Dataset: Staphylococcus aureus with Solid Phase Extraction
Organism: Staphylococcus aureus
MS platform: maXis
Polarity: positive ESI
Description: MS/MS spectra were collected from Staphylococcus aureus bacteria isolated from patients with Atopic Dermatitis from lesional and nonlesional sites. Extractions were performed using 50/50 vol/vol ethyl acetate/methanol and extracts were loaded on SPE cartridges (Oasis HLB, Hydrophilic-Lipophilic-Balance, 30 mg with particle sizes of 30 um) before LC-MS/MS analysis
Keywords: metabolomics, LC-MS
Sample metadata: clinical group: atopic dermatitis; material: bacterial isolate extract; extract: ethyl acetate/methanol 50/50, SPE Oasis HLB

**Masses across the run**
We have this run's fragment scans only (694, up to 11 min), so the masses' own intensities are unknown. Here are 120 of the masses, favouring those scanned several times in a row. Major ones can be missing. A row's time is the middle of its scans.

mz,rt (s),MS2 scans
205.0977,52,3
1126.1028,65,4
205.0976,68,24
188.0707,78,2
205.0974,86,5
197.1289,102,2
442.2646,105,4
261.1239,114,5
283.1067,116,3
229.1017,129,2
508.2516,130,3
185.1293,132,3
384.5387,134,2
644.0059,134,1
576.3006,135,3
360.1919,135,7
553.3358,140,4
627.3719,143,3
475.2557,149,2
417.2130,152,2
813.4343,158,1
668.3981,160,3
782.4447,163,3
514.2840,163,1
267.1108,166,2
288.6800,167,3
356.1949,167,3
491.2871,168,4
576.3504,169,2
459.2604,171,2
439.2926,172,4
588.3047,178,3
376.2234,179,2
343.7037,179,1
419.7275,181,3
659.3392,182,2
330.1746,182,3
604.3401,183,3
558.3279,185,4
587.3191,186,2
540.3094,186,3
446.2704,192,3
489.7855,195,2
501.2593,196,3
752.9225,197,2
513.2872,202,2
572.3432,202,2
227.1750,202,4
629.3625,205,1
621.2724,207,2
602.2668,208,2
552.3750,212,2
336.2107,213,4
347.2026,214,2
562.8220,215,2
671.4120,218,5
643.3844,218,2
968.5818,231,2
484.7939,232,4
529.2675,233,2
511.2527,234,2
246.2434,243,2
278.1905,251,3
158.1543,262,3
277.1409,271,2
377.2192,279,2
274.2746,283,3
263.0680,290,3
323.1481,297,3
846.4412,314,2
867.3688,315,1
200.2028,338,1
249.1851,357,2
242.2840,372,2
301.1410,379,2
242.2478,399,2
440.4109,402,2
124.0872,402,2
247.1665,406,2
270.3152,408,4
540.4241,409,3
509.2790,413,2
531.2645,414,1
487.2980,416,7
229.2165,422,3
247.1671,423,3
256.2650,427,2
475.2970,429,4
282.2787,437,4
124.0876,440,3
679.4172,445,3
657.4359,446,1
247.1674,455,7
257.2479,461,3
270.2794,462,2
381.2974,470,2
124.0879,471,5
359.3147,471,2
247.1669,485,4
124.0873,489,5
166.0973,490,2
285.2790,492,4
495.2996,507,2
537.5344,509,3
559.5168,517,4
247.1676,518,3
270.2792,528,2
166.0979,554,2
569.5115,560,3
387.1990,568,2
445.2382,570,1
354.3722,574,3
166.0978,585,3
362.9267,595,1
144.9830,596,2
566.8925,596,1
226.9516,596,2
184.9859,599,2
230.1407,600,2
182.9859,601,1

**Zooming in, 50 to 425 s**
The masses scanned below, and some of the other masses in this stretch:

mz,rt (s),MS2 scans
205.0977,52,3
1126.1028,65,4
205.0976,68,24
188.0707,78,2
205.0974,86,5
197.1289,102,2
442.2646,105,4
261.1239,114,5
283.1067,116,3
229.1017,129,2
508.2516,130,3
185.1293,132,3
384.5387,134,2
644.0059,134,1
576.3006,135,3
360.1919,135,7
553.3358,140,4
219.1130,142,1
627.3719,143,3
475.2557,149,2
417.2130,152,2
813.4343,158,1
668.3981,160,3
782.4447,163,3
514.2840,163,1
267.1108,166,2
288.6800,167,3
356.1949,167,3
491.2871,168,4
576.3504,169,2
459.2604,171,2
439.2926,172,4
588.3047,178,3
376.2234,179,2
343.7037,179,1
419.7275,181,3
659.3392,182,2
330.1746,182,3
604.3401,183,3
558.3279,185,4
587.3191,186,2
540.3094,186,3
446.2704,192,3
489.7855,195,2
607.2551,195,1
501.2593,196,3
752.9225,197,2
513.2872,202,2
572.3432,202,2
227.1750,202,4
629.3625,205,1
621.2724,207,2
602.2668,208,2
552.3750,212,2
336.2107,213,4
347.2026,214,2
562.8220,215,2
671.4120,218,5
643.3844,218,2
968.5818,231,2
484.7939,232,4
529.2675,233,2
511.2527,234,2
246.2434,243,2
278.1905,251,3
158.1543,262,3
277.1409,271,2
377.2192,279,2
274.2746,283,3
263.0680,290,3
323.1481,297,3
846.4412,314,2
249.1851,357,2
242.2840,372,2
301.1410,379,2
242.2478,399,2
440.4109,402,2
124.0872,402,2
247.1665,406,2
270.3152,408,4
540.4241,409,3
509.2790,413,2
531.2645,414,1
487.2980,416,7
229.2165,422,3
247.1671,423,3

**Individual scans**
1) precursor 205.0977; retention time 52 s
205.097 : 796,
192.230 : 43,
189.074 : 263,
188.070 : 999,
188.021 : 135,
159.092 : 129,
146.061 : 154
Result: The ion is C11H13N2O2+.
Peak assignments:
- 205.097 precursor
- 188.070 C11H10NO2+
- 159.092 C10H11N2+
- 146.061 C9H8NO+

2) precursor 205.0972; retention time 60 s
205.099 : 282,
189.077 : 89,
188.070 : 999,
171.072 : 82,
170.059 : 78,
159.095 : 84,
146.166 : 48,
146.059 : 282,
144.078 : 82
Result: Putatively Tryptophan (C11H12N2O2, [M+H]+): NC(Cc1c[nH]c2ccccc12)C(=O)O Could also be O=C(O)CNCc1c[nH]c2ccccc12.
Peak assignments:
- 188.070 C11H10NO2+
- 170.059 C11H8NO+
- 146.059 C9H8NO+

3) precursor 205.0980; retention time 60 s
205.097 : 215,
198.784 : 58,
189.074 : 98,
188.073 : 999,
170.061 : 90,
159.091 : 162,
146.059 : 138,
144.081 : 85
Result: Level 2: Tryptophan | C11H12N2O2 | [M+H]+ | OC(=O)C(N)Cc1c[nH]c2ccccc12 Ambiguous: O=C(O)CNCc1c[nH]c2ccccc12 fits too.
Peak assignments:
- 205.097 precursor
- 170.061 C11H8NO+
- 159.091 C10H11N2+
- 146.059 C9H8NO+
- 144.081 C10H10N+

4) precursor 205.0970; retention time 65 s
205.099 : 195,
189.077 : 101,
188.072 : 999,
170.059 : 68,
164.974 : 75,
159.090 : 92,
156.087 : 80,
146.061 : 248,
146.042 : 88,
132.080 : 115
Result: Level 2: Tryptophan | C11H12N2O2 | [M+H]+ | NC(Cc1c[nH]c2ccccc12)C(=O)O Ambiguous: O=C(O)CNCc1c[nH]c2ccccc12 fits too.
Peak assignments:
- 170.059 C11H8NO+
- 159.090 C10H11N2+
- 146.061 C9H8NO+
- 132.080 C9H10N+

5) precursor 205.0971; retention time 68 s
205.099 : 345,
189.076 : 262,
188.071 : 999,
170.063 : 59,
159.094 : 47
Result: The ion is C11H13N2O2+.
Peak assignments:
- 188.071 C11H10NO2+

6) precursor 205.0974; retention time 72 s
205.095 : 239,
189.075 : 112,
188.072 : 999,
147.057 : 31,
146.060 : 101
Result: The ion is C11H13N2O2+. Likely class: Indoles and derivatives.
Peak assignments:
- 205.095 precursor
- 188.072 C11H10NO2+
- 146.060 C9H8NO+

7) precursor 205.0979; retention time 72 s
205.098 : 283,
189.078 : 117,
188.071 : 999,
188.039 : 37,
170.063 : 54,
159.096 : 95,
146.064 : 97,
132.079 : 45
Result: Tryptophan, C11H12N2O2, [M+H]+, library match (level 2). SMILES NC(Cc1c[nH]c2ccccc12)C(=O)O Ambiguous: O=C(O)CNCc1c[nH]c2ccccc12 fits too.
Peak assignments:
- 205.098 precursor
- 188.071 C11H10NO2+
- 132.079 C9H10N+

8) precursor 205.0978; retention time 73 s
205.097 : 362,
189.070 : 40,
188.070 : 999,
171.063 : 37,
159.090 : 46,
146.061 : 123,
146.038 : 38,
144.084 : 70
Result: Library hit: Tryptophan; C11H12N2O2; [M+H]+; NC(Cc1c[nH]c2ccccc12)C(=O)O. The isomer O=C(O)CNCc1c[nH]c2ccccc12 fits about as well.
Peak assignments:
- 205.097 precursor
- 188.070 C11H10NO2+
- 159.090 C10H11N2+
- 146.061 C9H8NO+

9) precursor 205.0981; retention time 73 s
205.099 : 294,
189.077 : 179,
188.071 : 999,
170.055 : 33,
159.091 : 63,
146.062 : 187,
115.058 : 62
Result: The ion is C11H13N2O2+.
Peak assignments:
- 205.099 precursor
- 188.071 C11H10NO2+
- 159.091 C10H11N2+

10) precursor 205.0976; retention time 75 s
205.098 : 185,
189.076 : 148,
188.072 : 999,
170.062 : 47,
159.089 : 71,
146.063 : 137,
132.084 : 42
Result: C11H12N2O2, seen as [M+H]+. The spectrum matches Tryptophan, c1(CC(N)C(=O)O)c[nH]c2ccccc12 (MSI level 2). Ambiguous: O=C(O)CNCc1c[nH]c2ccccc12 fits too.
Peak assignments:
- 205.098 precursor
- 188.072 C11H10NO2+

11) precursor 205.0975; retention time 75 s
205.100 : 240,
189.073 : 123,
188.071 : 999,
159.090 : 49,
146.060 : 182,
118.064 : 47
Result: [M+H]+, C11H12N2O2, C(=O)(O)C(N)Cc1c[nH]c2ccccc12, Tryptophan [level 2] Alternative with the same formula: O=C(O)CNCc1c[nH]c2ccccc12.
Peak assignments:
- 188.071 C11H10NO2+
- 159.090 C10H11N2+
- 146.060 C9H8NO+
- 118.064 C8H8N+

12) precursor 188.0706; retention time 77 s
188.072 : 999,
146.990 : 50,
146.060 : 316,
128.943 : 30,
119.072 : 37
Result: The ion is C11H10NO2+.
Peak assignments:
- 188.072 precursor
- 146.060 C9H8NO+

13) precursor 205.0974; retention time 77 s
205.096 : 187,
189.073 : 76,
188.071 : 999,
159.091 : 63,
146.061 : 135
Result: [M+H]+, C11H12N2O2, NC(Cc1c[nH]c2ccccc12)C(=O)O, Tryptophan [level 2] The spectrum does not separate it from O=C(O)CNCc1c[nH]c2ccccc12.
Peak assignments:
- 205.096 precursor
- 188.071 C11H10NO2+
- 159.091 C10H11N2+

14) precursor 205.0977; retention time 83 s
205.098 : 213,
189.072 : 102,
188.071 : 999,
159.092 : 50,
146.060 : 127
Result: The ion is C11H13N2O2+.
Peak assignments:
- 205.098 precursor
- 188.071 C11H10NO2+
- 159.092 C10H11N2+
- 146.060 C9H8NO+

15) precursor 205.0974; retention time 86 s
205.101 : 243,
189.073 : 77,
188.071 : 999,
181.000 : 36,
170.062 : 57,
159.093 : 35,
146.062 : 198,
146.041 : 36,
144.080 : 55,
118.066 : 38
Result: Putatively Tryptophan (C11H12N2O2, [M+H]+): NC(Cc1c[nH]c2ccccc12)C(=O)O Could also be O=C(O)CNCc1c[nH]c2ccccc12.
Peak assignments:
- 188.071 C11H10NO2+
- 159.093 C10H11N2+
- 144.080 C10H10N+
- 118.066 C8H8N+

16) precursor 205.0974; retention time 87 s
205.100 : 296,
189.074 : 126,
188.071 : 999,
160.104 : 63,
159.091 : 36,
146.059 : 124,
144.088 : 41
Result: The ion is C11H13N2O2+. Likely class: Indoles and derivatives.
Peak assignments:
- 188.071 C11H10NO2+
- 146.059 C9H8NO+

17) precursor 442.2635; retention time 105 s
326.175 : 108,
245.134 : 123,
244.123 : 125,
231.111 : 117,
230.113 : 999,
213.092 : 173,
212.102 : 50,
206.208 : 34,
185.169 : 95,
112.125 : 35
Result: Likely formula C20H35N5O6 ([M+H]+, ion C20H36N5O6+).
Candidates for C20H35N5O6 [M+H]+, with the chance of each:
- 0.10 CCC(C)C(N)C(=O)NC(C(=O)N1CCCC1C(=O)NC(CC(N)=O)C(=O)O)C(C)C (in silico)
- 0.07 CC(C)CC(N)C(=O)NC(C(=O)N1CCCC1C(=O)NC(CC(N)=O)C(=O)O)C(C)C (in silico)
- 0.83 not listed
Peak assignments:
- 244.123 C5H18N5O6+
- 231.111 C13H15N2O2+
- 230.113 C9H16N3O4+
- 213.092 C14H13O2+
- 212.102 C9H14N3O3+

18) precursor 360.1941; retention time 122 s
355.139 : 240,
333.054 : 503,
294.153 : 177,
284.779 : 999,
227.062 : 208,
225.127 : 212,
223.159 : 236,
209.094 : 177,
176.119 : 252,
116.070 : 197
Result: Tentative composition C19H26N3O4+. A better scan would help confirm this. Much of the strong signal is not assigned to this ion.

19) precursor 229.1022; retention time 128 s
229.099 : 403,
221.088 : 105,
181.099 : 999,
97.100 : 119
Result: Tentative composition C10H17N2O2S+. A better scan would help confirm this.

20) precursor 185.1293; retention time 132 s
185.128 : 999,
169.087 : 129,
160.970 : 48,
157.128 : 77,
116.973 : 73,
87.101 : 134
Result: Tentative composition C9H17N2O2+. A better scan would help confirm this.

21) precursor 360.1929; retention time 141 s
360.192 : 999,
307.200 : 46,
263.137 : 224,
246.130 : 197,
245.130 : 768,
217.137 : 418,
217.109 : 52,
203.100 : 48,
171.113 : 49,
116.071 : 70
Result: Likely formula C19H25N3O4 ([M+H]+, ion C19H26N3O4+).
Candidates for C19H25N3O4 [M+H]+, with the chance of each:
- 0.53 Pro-Phe-Pro, O=C(NC(Cc1ccccc1)C(=O)N1CCCC1C(=O)O)C1CCCN1
- 0.10 Phe-Pro-Pro, NC(Cc1ccccc1)C(=O)N1CCCC1C(=O)N1CCCC1C(=O)O
- 0.37 not listed
Peak assignments:
- 360.192 precursor
- 263.137 C14H19N2O3+
- 245.130 C14H17N2O2+
- 203.100 C8H15N2O4+
- 171.113 C8H15N2O2+
- 116.071 C5H10NO2+

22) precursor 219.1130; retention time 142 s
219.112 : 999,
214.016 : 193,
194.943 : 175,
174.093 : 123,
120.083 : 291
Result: The ion is C12H15N2O2+. A better scan would help confirm this.

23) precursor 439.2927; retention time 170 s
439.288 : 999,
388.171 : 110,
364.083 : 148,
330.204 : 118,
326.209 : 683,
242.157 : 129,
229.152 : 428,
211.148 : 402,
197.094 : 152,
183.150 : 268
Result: Likely formula C22H38N4O5 ([M+H]+, ion C22H39N4O5+).
Candidates for C22H38N4O5 [M+H]+, with the chance of each:
- 0.09 CC(C)CC(N)C(=O)N1CCCC1C(=O)N1CCCC1C(=O)NC(CC(C)C)C(=O)O
- 0.07 CCC(C)C(N)C(=O)N1CCCC1C(=O)N1CCCC1C(=O)NC(CC(C)C)C(=O)O (in silico)
- 0.04 CCC(C)C(NC(=O)C1CCCN1C(=O)C1CCCN1C(=O)C(N)CC(C)C)C(=O)O (in silico)
- 0.04 CCC(C)C(N)C(=O)N1CCCC1C(=O)N1CCCC1C(=O)NC(C(=O)O)C(C)CC (in silico)
- 0.76 not listed
Peak assignments:
- 439.288 precursor
- 229.152 C11H21N2O3+
- 211.148 C16H19+
- 197.094 C14H13O+
- 183.150 C10H19N2O+

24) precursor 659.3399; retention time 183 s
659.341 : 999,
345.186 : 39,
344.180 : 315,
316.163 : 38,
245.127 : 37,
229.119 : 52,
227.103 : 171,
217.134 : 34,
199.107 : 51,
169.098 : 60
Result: Likely formula C32H46N6O9 ([M+H]+, ion C32H47N6O9+). Likely class: Carboxylic acids and derivatives.
Candidates for C32H46N6O9 [M+H]+, with the chance of each:
- 0.16 CC(N)C(=O)N1CCCC1C(=O)NC(Cc1ccccc1)C(=O)N1CCCC1C(=O)NC(CCC(=O)O)C(=O)NC(C(=O)O)C(C)C (in silico)
- 0.84 not listed
Peak assignments:
- 659.341 precursor
- 245.127 C14H17N2O2+
- 217.134 C13H17N2O+
- 199.107 C9H15N2O3+
- 169.098 C8H13N2O2+

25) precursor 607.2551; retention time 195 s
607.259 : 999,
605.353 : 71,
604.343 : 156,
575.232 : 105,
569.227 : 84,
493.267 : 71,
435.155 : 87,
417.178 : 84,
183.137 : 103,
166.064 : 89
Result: Losses from the precursor: CH4O to 575.232. No confident formula. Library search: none.

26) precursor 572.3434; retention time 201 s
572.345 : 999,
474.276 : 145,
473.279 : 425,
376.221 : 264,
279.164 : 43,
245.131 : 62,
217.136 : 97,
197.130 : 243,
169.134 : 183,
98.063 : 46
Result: Likely formula C30H45N5O6 ([M+H]+, ion C30H46N5O6+).
Candidates for C30H45N5O6 [M+H]+, with the chance of each:
- 0.45 CC(C)CC(NC(=O)C(Cc1ccccc1)NC(=O)C1CCCN1C(=O)C1CCCN1C(=O)C(N)C(C)C)C(=O)O
- 0.04 CCC(C)C(NC(=O)C(Cc1ccccc1)NC(=O)C1CCCN1C(=O)C1CCCN1C(=O)C(N)C(C)C)C(=O)O (in silico)
- 0.51 not listed
Peak assignments:
- 474.276 C29H36N3O3+
- 473.279 C25H37N4O5+
- 279.164 C10H23N4O5+
- 245.131 C19H17+
- 197.130 C15H17+
- 169.134 C9H17N2O+

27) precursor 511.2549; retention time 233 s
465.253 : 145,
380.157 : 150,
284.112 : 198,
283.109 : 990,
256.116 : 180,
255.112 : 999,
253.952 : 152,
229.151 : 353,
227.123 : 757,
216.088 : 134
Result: Likely formula C27H34N4O6 ([M+H]+, ion C27H35N4O6+).
Peak assignments:
- 465.253 C26H33N4O4+
- 380.157 C21H22N3O4+
- 283.109 C16H15N2O3+
- 255.112 C15H15N2O2+
- 229.151 C11H21N2O3+
- 227.123 C7H19N2O6+

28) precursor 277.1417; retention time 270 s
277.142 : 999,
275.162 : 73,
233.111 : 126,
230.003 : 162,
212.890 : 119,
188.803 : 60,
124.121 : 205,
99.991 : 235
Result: The ion is C14H22NaO4+. This ion alone may not settle the call.

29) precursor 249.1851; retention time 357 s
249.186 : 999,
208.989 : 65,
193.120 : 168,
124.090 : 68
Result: Tentative composition C16H25O2+. A better scan would help confirm this.
Peak assignments:
- 249.186 precursor
- 193.120 C12H17O2+

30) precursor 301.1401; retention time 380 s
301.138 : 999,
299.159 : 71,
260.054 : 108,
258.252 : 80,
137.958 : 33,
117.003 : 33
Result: Tentative composition C16H22NaO4+.

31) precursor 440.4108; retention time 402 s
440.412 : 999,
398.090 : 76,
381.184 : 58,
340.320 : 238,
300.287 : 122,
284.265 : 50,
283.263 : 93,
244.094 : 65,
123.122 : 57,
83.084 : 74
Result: Likely formula C27H53NO3 ([M+H]+, ion C27H54NO3+). A better scan would help confirm this.
Candidates for C27H53NO3 [M+H]+, with the chance of each:
- 0.18 CCCCCCCCCCCCCCCC(=O)OCCN1C(C)(C)CC(O)CC1(C)C (in silico)
- 0.82 not listed
Peak assignments:
- 440.412 precursor
- 340.320 C21H42NO2+
- 300.287 C18H38NO2+
- 283.263 C18H35O2+
- 83.084 C6H11+

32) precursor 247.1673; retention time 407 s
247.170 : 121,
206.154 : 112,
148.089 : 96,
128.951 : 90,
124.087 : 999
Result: Tentative composition C12H19N6+. A better scan would help confirm this.
Peak assignments:
- 124.087 C6H10N3+

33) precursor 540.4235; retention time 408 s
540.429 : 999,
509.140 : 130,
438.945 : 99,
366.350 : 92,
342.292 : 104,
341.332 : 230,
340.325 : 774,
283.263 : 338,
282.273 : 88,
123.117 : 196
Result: Tentative composition C31H58NO6+. A better scan would help confirm this.

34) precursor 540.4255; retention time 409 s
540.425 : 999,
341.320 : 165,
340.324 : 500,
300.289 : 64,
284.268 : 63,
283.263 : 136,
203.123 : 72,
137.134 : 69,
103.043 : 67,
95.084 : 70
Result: Tentative composition C31H58NO6+. A better scan would help confirm this.

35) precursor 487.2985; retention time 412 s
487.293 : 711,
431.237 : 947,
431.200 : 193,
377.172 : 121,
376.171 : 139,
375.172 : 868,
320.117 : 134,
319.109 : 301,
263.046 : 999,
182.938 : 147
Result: Tentatively CC(C)(C)c1cc2c(c(C(C)(C)C)c1)OP(=O)(O)Oc1c(cc(C(C)(C)C)cc1C(C)(C)C)C2 (C29H43O4P, [M+H]+).
Candidates for C29H43O4P [M+H]+, with the chance of each:
- 0.51 CC(C)(C)c1cc2c(c(C(C)(C)C)c1)OP(=O)(O)Oc1c(cc(C(C)(C)C)cc1C(C)(C)C)C2
- 0.04 CC(C)(C)c1ccc2c(C(C)(C)C)c1Cc1c(C(C)(C)C)ccc(c1C(C)(C)C)OP(=O)(O)O2
- 0.04 COP1(=O)Oc2c(cc(C(C)(C)C)cc2C(C)(C)C)-c2cc(C(C)(C)C)cc(C(C)(C)C)c2O1
- 0.04 CC(C)(C)c1cc2c(c(C(C)(C)C)c1)Cc1c(cc(C(C)(C)C)cc1C(C)(C)C)OP(=O)(O)O2
- 0.37 not listed
Peak assignments:
- 487.293 precursor
- 431.237 C25H36O4P+
- 375.172 C21H28O4P+
- 319.109 C17H20O4P+

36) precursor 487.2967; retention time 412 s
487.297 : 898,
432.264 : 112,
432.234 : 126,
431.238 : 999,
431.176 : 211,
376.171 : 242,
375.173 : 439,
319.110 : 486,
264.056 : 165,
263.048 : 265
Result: Tentative composition C29H44O4P+. A better scan would help confirm this.

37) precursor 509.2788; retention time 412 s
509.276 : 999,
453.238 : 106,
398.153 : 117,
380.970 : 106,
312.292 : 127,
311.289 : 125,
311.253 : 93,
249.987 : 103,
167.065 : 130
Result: Comes out with scan 35, and together they fit one molecule, C29H43O4P, as [M+H]+ there and [M+Na]+ here. That would make the ion C29H43NaO4P+.

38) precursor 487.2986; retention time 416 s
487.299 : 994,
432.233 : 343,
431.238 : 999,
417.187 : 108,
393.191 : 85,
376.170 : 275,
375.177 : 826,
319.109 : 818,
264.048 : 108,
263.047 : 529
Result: Tentative composition C29H44O4P+. A better scan would help confirm this.

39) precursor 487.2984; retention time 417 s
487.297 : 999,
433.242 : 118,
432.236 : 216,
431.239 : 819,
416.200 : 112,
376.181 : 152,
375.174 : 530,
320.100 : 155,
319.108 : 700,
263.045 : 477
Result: Tentative composition C29H44O4P+. A better scan would help confirm this.
Candidates for C29H43O4P [M+H]+, with the chance of each:
- 0.31 CC(C)(C)c1cc2c(c(C(C)(C)C)c1)OP(=O)(O)Oc1c(cc(C(C)(C)C)cc1C(C)(C)C)C2
- 0.69 not listed
Peak assignments:
- 487.297 precursor
- 375.174 C21H28O4P+
- 319.108 C17H20O4P+
- 263.045 C13H12O4P+

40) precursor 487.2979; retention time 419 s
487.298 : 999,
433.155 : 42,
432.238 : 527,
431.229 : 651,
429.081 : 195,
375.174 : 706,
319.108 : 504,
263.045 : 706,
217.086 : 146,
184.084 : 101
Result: Tentatively CC(C)(C)c1cc2c(c(C(C)(C)C)c1)OP(=O)(O)Oc1c(cc(C(C)(C)C)cc1C(C)(C)C)C2 (C29H43O4P, [M+H]+). Likely class: Organic phosphoric acids and derivatives.
Candidates for C29H43O4P [M+H]+, with the chance of each:
- 0.51 CC(C)(C)c1cc2c(c(C(C)(C)C)c1)OP(=O)(O)Oc1c(cc(C(C)(C)C)cc1C(C)(C)C)C2
- 0.04 CC(C)(C)c1ccc2c(C(C)(C)C)c1Cc1c(C(C)(C)C)ccc(c1C(C)(C)C)OP(=O)(O)O2
- 0.04 COP1(=O)Oc2c(cc(C(C)(C)C)cc2C(C)(C)C)-c2cc(C(C)(C)C)cc(C(C)(C)C)c2O1
- 0.04 CC(C)(C)c1cc2c(c(C(C)(C)C)c1)Cc1c(cc(C(C)(C)C)cc1C(C)(C)C)OP(=O)(O)O2
- 0.37 not listed
Peak assignments:
- 487.298 precursor
- 431.229 C25H36O4P+
- 375.174 C21H28O4P+
- 319.108 C17H20O4P+
- 263.045 C13H12O4P+

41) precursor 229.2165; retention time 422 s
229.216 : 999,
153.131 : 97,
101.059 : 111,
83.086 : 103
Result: The ion is C14H29O2+. A better scan would help confirm this.
Candidates for C14H28O2 [M+H]+, with the chance of each:
- 0.20 1-(2-tert-butylcyclohexyl)oxybutan-2-ol, CCC(O)COC1CCCCC1C(C)(C)C
- 0.03 10-(3-ethyloxiran-2-yl)decan-1-ol, CCC1OC1CCCCCCCCCCO
- 0.77 not listed
Peak assignments:
- 229.216 precursor
- 101.059 C5H9O2+
- 83.086 C6H11+

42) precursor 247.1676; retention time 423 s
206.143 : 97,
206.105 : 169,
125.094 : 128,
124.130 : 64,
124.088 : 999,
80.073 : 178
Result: The ion is C12H19N6+. A better scan would help confirm this.
Peak assignments:
- 124.088 C6H10N3+

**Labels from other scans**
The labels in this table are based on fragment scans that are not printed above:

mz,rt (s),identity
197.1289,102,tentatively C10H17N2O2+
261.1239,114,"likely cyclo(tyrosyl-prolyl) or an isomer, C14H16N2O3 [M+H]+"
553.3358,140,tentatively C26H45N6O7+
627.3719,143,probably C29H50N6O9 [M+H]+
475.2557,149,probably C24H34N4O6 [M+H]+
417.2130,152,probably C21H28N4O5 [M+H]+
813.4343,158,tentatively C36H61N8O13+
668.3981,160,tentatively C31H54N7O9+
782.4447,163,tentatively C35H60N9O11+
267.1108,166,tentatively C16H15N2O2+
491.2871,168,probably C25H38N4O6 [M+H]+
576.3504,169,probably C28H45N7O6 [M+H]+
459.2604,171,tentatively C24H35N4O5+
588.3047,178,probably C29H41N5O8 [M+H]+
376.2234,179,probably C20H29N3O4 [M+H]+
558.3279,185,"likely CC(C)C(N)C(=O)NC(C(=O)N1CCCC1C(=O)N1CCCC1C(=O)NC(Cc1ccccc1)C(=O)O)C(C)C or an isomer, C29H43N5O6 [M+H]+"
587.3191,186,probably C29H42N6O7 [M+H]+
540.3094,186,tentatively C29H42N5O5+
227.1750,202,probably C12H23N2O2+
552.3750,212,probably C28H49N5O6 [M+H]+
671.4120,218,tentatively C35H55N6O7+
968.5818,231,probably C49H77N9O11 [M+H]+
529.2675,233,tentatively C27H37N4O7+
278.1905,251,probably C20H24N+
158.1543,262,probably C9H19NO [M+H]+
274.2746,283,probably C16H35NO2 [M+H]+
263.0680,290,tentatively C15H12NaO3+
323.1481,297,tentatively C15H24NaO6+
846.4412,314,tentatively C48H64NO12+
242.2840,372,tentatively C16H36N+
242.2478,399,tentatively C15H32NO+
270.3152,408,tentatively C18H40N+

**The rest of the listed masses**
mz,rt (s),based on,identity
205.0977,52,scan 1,C11H13N2O2+
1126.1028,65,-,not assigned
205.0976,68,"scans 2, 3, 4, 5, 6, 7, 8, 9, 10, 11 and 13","putatively Tryptophan or an isomer, C11H12N2O2 [M+H]+"
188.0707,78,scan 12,C11H10NO2+
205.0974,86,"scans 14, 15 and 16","putatively Tryptophan or an isomer, C11H12N2O2 [M+H]+"
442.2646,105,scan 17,probably C20H35N5O6 [M+H]+
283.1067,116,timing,probably [M+Na]+ of the molecule that gives 261.1239 (likely cyclo(tyrosyl-prolyl) or an isomer)
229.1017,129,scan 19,tentatively C10H17N2O2S+
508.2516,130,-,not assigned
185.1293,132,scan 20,tentatively C9H17N2O2+
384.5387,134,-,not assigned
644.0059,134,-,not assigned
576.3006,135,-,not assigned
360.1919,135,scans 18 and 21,probably C19H25N3O4 [M+H]+
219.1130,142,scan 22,probably C12H15N2O2+
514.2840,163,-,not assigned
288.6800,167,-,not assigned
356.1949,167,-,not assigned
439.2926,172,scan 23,probably C22H38N4O5 [M+H]+
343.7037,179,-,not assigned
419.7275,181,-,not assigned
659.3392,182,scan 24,probably C32H46N6O9 [M+H]+
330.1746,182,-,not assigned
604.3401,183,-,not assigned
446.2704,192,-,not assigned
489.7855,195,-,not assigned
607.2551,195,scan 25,not assigned
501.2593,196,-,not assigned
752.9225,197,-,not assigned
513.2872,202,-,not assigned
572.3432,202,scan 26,probably C30H45N5O6 [M+H]+
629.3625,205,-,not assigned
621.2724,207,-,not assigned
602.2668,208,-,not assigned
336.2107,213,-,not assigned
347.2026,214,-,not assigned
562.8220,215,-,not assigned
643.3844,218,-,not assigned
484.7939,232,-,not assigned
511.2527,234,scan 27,probably C27H34N4O6 [M+H]+
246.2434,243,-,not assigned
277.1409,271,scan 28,probably C14H22NaO4+
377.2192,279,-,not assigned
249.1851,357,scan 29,tentatively C16H25O2+
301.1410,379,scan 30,tentatively C16H22NaO4+
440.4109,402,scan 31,probably C27H53NO3 [M+H]+
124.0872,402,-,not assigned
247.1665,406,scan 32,tentatively C12H19N6+
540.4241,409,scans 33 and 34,tentatively C31H58NO6+
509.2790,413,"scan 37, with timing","probably [M+Na]+ of the molecule that gives 487.2980 (C29H43O4P), usually a lab contaminant"
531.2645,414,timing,"probably [M+2Na-H]+ of the molecule that gives 487.2980 (C29H43O4P), usually a lab contaminant"
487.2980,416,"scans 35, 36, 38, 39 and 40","tentatively CC(C)(C)c1cc2c(c(C(C)(C)C)c1)OP(=O)(O)Oc1c(cc(C(C)(C)C)cc1C(C)(C)C)C2, C29H43O4P [M+H]+, usually a lab contaminant"
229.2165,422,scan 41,probably C14H29O2+
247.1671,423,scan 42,probably C12H19N6+

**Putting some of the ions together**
- At 114 s, 2 masses probably come from one molecule, likely cyclo(tyrosyl-prolyl) or an isomer (C14H16N2O3): 261.1239 [M+H]+ and 283.1067 [M+Na]+.
- At 416 s, 3 masses probably come from one molecule, tentatively CC(C)(C)c1cc2c(c(C(C)(C)C)c1)OP(=O)(O)Oc1c(cc(C(C)(C)C)cc1C(C)(C)C)C2 (C29H43O4P), usually a lab contaminant: 487.2980 [M+H]+, 509.2790 [M+Na]+ and 531.2645 [M+2Na-H]+.